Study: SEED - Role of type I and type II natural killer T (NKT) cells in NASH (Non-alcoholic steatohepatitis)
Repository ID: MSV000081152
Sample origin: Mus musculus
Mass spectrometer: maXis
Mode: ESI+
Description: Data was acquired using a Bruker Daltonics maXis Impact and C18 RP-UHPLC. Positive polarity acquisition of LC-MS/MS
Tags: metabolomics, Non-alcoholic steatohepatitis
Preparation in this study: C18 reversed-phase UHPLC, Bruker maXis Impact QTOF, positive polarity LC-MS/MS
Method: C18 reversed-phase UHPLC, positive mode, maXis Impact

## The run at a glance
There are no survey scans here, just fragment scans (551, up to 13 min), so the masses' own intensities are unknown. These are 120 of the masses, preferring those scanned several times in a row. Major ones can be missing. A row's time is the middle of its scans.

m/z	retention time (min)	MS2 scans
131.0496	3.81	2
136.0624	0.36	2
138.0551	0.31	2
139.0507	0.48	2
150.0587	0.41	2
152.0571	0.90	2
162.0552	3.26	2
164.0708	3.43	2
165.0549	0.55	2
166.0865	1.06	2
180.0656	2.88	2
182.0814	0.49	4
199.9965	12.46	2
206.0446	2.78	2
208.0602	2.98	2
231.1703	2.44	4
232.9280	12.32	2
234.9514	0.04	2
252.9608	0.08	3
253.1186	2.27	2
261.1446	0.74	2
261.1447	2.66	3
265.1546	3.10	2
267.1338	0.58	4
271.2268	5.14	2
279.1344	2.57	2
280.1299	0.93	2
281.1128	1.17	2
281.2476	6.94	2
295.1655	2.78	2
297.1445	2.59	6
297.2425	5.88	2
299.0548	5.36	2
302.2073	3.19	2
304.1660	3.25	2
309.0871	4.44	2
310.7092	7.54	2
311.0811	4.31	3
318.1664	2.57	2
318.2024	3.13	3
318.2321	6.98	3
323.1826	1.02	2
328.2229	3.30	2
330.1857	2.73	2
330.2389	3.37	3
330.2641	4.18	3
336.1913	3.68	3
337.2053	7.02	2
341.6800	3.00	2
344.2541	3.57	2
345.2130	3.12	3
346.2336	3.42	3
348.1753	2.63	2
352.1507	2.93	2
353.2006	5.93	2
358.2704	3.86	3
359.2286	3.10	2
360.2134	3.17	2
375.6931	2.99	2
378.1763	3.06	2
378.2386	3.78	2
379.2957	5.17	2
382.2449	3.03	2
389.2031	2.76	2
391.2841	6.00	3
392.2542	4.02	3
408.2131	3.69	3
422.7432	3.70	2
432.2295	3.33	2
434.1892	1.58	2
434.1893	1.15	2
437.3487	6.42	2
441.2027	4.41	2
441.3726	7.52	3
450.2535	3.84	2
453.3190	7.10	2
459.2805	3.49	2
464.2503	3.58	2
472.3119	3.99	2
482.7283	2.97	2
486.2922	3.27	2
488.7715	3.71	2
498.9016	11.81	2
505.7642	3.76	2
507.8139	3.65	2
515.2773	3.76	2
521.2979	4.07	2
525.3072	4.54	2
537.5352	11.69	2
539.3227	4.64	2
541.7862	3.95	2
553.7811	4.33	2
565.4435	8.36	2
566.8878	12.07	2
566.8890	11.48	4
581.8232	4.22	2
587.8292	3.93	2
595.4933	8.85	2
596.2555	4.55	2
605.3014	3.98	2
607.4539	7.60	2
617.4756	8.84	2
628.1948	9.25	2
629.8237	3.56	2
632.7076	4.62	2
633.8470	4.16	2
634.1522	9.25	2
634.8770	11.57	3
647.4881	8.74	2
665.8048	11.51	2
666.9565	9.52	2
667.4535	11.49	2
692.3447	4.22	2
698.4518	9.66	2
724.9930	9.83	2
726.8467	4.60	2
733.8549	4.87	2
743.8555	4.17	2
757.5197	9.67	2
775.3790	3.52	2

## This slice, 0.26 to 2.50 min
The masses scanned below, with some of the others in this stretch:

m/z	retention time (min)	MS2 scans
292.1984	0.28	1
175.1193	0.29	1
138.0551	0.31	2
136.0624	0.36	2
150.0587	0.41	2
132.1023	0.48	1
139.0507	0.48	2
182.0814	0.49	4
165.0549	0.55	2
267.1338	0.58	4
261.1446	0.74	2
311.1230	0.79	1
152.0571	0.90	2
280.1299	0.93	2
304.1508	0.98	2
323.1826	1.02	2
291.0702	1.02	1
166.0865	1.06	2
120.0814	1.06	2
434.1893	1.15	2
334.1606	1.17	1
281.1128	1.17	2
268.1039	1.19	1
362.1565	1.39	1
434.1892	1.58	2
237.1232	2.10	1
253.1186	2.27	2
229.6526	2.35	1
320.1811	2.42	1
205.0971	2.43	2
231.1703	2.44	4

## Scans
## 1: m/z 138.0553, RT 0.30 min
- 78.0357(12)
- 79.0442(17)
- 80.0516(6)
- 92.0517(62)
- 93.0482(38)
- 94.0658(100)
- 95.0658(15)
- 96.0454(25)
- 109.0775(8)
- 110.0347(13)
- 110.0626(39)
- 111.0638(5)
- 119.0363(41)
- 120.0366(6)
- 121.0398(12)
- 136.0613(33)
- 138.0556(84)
Ion formula C7H8NO2+; adduct and structure open. A better scan would help confirm this.

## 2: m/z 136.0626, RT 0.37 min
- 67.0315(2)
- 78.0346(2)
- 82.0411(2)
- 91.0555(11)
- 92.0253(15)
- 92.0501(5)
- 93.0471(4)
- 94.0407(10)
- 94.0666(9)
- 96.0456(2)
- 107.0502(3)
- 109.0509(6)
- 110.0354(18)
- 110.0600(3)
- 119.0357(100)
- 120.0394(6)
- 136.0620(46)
Losses from the precursor: NH3 to 119.0357. By mass alone: 119.0357 C5H3N4+. No formula scored well. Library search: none.

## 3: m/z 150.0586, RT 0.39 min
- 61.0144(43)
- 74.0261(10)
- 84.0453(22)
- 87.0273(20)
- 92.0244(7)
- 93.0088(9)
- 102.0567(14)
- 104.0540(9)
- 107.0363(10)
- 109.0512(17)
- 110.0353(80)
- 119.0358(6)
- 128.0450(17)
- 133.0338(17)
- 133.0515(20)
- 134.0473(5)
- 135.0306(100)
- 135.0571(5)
Ion formula C5H12NO2S+; adduct and structure open. Much of the strong signal is not assigned to this ion.

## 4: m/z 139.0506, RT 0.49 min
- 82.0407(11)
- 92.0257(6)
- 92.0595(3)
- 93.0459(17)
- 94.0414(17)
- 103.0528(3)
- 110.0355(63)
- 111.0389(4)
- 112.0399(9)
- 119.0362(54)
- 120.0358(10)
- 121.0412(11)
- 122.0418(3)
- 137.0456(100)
C6H7N2O2+; most likely C6H6N2O2 as [M+H]+. No structure assigned. Much of the strong signal is not assigned to this ion.

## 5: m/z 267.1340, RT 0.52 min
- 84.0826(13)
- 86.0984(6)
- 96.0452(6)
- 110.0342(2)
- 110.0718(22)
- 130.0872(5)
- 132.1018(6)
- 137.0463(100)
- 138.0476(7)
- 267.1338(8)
Tentative composition C13H19N2O4+. A better scan would help confirm this.

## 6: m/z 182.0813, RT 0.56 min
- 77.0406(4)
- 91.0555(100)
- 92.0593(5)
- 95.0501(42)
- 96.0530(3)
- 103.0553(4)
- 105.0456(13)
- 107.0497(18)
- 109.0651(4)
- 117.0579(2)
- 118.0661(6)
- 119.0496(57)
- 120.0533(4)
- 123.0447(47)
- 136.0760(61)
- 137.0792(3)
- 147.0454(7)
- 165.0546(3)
[M+H]+, C9H11NO3, NC(Cc1ccc(O)cc1)C(=O)O, Tyrosine [level 2].
Assigned peaks: 165.0546 C9H9O3+ (loss of NH3); 147.0454 C9H7O2+ (loss of H2O + NH3); 136.0760 C8H10NO+ tyrosine immonium; 123.0447 C7H7O2+ (loss of C2H5NO); 119.0496 C8H7O+ (loss of CH5NO2); 118.0661 C8H8N+ (loss of CH2O2 + H2O); 109.0651 C7H9O+ (loss of C2H3NO2); 107.0497 C7H7O+ hydroxybenzyl; 103.0553 C8H7+ (loss of CH5NO3); 95.0501 C6H7O+ (loss of C3H5NO2); 91.0555 C7H7+ benzyl/tropylium

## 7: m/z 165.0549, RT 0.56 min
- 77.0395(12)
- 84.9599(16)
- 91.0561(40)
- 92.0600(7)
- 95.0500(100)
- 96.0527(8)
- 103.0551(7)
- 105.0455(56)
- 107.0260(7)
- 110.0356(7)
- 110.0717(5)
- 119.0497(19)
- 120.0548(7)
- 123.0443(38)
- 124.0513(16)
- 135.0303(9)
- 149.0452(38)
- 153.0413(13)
Comes out with scan 6, and together they fit one molecule, C9H11NO3, as [M+H]+ there and [M+H-NH3]+ here. That would make the ion C9H9O3+.

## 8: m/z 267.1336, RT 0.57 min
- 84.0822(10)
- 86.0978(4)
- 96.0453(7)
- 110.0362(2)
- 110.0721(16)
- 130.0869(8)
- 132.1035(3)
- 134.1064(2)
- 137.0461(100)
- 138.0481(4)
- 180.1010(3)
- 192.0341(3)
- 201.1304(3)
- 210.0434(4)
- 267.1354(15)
Tentative composition C13H19N2O4+. A better scan would help confirm this.

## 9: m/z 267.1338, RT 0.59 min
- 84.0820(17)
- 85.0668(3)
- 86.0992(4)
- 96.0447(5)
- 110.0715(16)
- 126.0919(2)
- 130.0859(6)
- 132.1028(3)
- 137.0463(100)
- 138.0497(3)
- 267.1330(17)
Ion formula C13H19N2O4+; adduct and structure open. A better scan would help confirm this.

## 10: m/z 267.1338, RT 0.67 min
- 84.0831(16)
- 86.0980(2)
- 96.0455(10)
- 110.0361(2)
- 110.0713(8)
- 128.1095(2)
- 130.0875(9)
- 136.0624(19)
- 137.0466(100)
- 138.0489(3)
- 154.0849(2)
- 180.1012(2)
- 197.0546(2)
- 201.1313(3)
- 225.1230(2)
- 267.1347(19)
Ion formula C13H19N2O4+; adduct and structure open. A better scan would help confirm this.

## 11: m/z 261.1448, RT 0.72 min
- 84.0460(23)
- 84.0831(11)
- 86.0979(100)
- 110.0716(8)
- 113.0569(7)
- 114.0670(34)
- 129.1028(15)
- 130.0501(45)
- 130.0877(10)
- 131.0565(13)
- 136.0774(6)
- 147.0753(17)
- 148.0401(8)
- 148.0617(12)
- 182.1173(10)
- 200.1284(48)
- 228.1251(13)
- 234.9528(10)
Ion formula C11H21N2O5+; adduct and structure open. A better scan would help confirm this.

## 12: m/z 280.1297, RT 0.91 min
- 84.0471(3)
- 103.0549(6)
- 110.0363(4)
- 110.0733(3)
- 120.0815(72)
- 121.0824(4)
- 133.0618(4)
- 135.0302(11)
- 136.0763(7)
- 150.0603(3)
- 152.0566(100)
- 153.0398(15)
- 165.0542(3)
Ion formula C13H18N3O4+; adduct and structure open.

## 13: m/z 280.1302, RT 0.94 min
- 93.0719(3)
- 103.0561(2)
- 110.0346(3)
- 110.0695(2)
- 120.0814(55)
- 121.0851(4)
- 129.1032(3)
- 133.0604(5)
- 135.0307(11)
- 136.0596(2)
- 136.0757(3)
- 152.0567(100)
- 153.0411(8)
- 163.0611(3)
Ion formula C13H18N3O4+; adduct and structure open.

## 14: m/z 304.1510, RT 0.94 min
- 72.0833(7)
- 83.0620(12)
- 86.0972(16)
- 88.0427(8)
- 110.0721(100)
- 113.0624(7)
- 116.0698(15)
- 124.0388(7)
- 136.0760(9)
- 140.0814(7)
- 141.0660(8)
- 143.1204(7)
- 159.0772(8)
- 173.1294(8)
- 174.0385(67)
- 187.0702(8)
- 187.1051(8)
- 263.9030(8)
C12H22N3O6+; most likely C12H21N3O6 as [M+H]+. No structure assigned. A better scan would help confirm this. (p = 0.86).
Assigned peaks: 173.1294 C8H17N2O2+ (loss of C4H5NO4); 159.0772 C6H11N2O3+ (loss of C6H11NO3); 141.0660 C6H9N2O2+ (loss of C6H13NO4); 140.0814 C6H10N3O+ (loss of C6H12O5); 136.0760 C8H10NO+ (loss of C4H12N2O5); 110.0721 C5H8N3+ (loss of C7H14O6); 86.0972 C5H12N+
Possible structures for C12H21N3O6 [M+H]+ (probability): 0.08 Gly-Ile-Asp, CCC(C)C(NC(=O)CN)C(=O)NC(CC(=O)O)C(=O)O; 0.03 Gly-Leu-Asp, CC(C)CC(NC(=O)CN)C(=O)NC(CC(=O)O)C(=O)O; 0.89 none of these

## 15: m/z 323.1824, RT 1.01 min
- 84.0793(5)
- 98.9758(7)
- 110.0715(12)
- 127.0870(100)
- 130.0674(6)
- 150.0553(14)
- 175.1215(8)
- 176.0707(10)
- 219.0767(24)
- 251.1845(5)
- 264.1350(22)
Tentative composition C14H23N6O3+. (p = 0.58).
Assigned peaks: 264.1350 C13H18N3O3+ (loss of CH5N3); 219.0767 C11H11N2O3+ (loss of C3H12N4); 176.0707 C10H10NO2+ (loss of C4H13N5O); 150.0553 C8H8NO2+ (loss of C6H15N5O); 127.0870 C6H11N2O+ (loss of C8H12N4O2); 110.0715 C5H8N3+

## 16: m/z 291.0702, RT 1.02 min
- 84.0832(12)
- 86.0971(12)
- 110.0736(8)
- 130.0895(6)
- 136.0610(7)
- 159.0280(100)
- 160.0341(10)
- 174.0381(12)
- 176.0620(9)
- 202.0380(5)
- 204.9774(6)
Likely Inosine, O=c1nc[nH]c2c1ncn2C1OC(CO)C(O)C1O (C10H12N4O5, [M+Na]+). (p = 0.77). Likely class: Purine nucleosides.
Assigned peaks: 174.0381 C4H9NNaO5+ (loss of C6H3N3); 159.0280 C5H4N4NaO+ (loss of C5H8O4); 136.0610 C4H10NO4+ (loss of C6H2N3NaO)
Possible structures for C10H12N4O5 [M+Na]+ (probability): 0.77 Inosine, O=c1nc[nH]c2c1ncn2C1OC(CO)C(O)C1O; 0.23 none of these

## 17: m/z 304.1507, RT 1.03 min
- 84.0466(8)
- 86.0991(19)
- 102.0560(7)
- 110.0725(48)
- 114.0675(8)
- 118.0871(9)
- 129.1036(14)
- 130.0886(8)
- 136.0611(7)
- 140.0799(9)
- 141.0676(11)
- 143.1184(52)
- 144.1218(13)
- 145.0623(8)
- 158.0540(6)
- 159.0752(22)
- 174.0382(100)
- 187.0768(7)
Ion formula C12H22N3O6+; adduct and structure open. A better scan would help confirm this.

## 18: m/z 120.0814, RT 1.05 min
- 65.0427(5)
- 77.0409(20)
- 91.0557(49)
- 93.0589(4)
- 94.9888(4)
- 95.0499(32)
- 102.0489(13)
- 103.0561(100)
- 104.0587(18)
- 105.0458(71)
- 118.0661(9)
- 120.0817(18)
Tentative composition C8H10N+. A better scan would help confirm this. Much of the strong signal is not assigned to this ion.

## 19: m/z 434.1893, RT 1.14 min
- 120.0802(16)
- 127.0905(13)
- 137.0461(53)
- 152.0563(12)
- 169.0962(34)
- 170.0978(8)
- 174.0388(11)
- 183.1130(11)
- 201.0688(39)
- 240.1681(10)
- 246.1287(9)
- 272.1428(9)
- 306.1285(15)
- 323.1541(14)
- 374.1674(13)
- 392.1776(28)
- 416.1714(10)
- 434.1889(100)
C17H32N5O4S2+; most likely C17H31N5O4S2 as [M+H]+. No structure assigned. A better scan would help confirm this. (p = 0.80).
Assigned peaks: 434.1889 precursor; 323.1541 C15H23N4O2S+; 306.1285 C15H20N3O2S+; 272.1428 C12H22N3O2S+ (loss of C5H10N2O2S); 246.1287 C10H20N3O2S+ (loss of C7H12N2O2S); 240.1681 C7H22N5O4+ (loss of C10H10S2); 201.0688 C6H11N5OS+•; 183.1130 C9H15N2O2+; 169.0962 C6H11N5O+•; 152.0563 C5H14NS2+

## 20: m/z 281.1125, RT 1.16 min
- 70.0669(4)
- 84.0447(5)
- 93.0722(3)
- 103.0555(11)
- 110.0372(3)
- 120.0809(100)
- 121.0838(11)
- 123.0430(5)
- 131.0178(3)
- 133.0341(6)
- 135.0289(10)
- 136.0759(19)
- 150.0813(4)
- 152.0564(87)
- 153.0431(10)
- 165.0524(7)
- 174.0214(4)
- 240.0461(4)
C13H17N2O5+; most likely C13H16N2O5 as [M+H]+. No structure assigned. (p = 0.71).
Assigned peaks: 153.0431 C7H7NO3+•; 152.0564 C4H10NO5+ (loss of C9H7N); 136.0759 C8H10NO+ (loss of C5H7NO4); 135.0289 C4H7O5+ (loss of C9H10N2); 103.0555 C8H7+ (loss of C5H10N2O5); 84.0447 C4H6NO+ (loss of C9H11NO4)
Possible structures for C13H16N2O5 [M+H]+ (probability): 0.46 H-phe-asp-oh, NC(Cc1ccccc1)C(=O)NC(CC(=O)O)C(=O)O; 0.54 none of these

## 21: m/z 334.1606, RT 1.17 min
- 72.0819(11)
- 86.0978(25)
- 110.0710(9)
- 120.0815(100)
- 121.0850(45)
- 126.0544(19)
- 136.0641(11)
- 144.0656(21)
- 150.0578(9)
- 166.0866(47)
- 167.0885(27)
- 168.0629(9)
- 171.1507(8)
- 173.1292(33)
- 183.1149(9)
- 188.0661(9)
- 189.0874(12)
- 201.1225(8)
By mass alone: 173.1292 C8H17N2O2+, 144.0656 C6H10NO3+. Tentative formulas, best first: C13H24N3O7+, score 0.14. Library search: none.

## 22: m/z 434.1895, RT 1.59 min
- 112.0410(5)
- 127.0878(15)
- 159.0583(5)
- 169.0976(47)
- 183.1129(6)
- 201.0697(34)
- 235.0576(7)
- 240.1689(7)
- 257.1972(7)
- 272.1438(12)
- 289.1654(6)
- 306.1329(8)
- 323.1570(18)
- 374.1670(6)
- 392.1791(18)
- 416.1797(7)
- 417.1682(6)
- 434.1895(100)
C17H32N5O4S2+; most likely C17H31N5O4S2 as [M+H]+. No structure assigned. A better scan would help confirm this. (p = 0.78).
Assigned peaks: 434.1895 precursor; 416.1797 C17H30N5O3S2+ (loss of H2O); 392.1791 C15H30N5O3S2+ (loss of C2H2O); 323.1570 C12H27N4O2S2+ (loss of C5H5NO2); 272.1438 C12H22N3O2S+ (loss of C5H10N2O2S); 257.1972 C12H25N4O2+ (loss of C5H7NO2S2); 183.1129 C9H15N2O2+; 169.0976 C8H13N2O2+; 127.0878 C6H11N2O+

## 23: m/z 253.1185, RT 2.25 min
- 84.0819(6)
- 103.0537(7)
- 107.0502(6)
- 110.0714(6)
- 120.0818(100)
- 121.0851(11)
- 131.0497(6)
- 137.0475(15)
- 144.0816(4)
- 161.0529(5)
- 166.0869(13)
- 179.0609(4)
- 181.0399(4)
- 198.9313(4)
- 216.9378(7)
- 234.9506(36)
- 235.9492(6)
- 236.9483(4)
[M+H]+ of C12H16N2O4; a weak lead is Ser-phe, NC(CO)C(=O)NC(Cc1ccccc1)C(=O)O or something close to it. (p = 0.66). Likely class: Carboxylic acids and derivatives.
Assigned peaks: 166.0869 C9H12NO2+ (loss of C3H5NO2); 137.0475 C7H7NO2+•; 131.0497 C9H7O+ (loss of C3H10N2O3); 107.0502 C7H7O+ (loss of C5H10N2O3); 103.0537 C8H7+ (loss of C4H10N2O4); 84.0819 C5H10N+ (loss of C7H7NO4)
Possible structures for C12H16N2O4 [M+H]+ (probability): 0.35 Ser-phe, NC(CO)C(=O)NC(Cc1ccccc1)C(=O)O; 0.65 none of these

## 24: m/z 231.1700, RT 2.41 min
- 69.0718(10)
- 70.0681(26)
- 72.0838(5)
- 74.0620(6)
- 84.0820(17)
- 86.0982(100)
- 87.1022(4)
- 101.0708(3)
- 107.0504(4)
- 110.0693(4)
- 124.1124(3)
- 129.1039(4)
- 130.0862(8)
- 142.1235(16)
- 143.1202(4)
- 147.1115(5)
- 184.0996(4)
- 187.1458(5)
Ion formula C11H23N2O3+; adduct and structure open. A better scan would help confirm this. Much of the strong signal is not assigned to this ion.

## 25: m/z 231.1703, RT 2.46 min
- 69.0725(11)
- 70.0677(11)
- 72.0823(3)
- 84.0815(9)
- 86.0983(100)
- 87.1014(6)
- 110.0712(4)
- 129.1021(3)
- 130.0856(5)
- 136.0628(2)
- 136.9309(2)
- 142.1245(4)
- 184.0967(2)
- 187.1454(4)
Ion formula C11H23N2O3+; adduct and structure open. A better scan would help confirm this. Much of the strong signal is not assigned to this ion.

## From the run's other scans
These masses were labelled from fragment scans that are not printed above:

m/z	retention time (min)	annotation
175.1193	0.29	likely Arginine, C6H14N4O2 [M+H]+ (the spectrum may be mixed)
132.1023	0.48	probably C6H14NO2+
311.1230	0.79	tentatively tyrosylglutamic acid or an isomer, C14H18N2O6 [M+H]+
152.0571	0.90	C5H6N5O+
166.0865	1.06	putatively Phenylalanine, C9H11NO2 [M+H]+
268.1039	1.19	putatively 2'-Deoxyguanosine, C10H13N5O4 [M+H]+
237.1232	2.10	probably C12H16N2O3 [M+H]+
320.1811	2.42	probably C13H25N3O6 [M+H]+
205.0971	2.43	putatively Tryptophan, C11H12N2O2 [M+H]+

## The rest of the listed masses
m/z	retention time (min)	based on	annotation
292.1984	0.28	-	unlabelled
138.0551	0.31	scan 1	probably C7H8NO2+
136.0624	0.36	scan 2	unlabelled
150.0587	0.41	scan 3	probably C5H12NO2S+ (the spectrum may be mixed)
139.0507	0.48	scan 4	probably C6H6N2O2 [M+H]+ (the spectrum may be mixed)
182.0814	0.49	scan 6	putatively Tyrosine, C9H11NO3 [M+H]+
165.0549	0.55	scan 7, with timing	probably [M+H-NH3]+ of the molecule that gives 182.0814 (putatively Tyrosine)
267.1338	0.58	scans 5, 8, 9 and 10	tentatively C13H19N2O4+
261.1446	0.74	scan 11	probably C11H21N2O5+
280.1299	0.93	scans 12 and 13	probably C13H18N3O4+
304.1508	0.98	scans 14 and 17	probably C12H21N3O6 [M+H]+
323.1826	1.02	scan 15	tentatively C14H23N6O3+
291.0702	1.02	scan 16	likely Inosine, C10H12N4O5 [M+Na]+
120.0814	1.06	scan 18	tentatively C8H10N+ (the spectrum may be mixed)
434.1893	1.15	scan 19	probably C17H31N5O4S2 [M+H]+
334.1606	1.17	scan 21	unlabelled
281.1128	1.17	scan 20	probably C13H16N2O5 [M+H]+
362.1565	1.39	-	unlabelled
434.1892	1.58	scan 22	probably C17H31N5O4S2 [M+H]+
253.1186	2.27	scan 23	tentatively Ser-phe or an isomer, C12H16N2O4 [M+H]+
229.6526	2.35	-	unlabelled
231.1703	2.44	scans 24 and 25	probably C11H23N2O3+ (the spectrum may be mixed)

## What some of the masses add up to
- At 0.49 min, 2 masses probably come from one molecule, putatively Tyrosine (C9H11NO3): 182.0814 [M+H]+ and 165.0549 [M+H-NH3]+.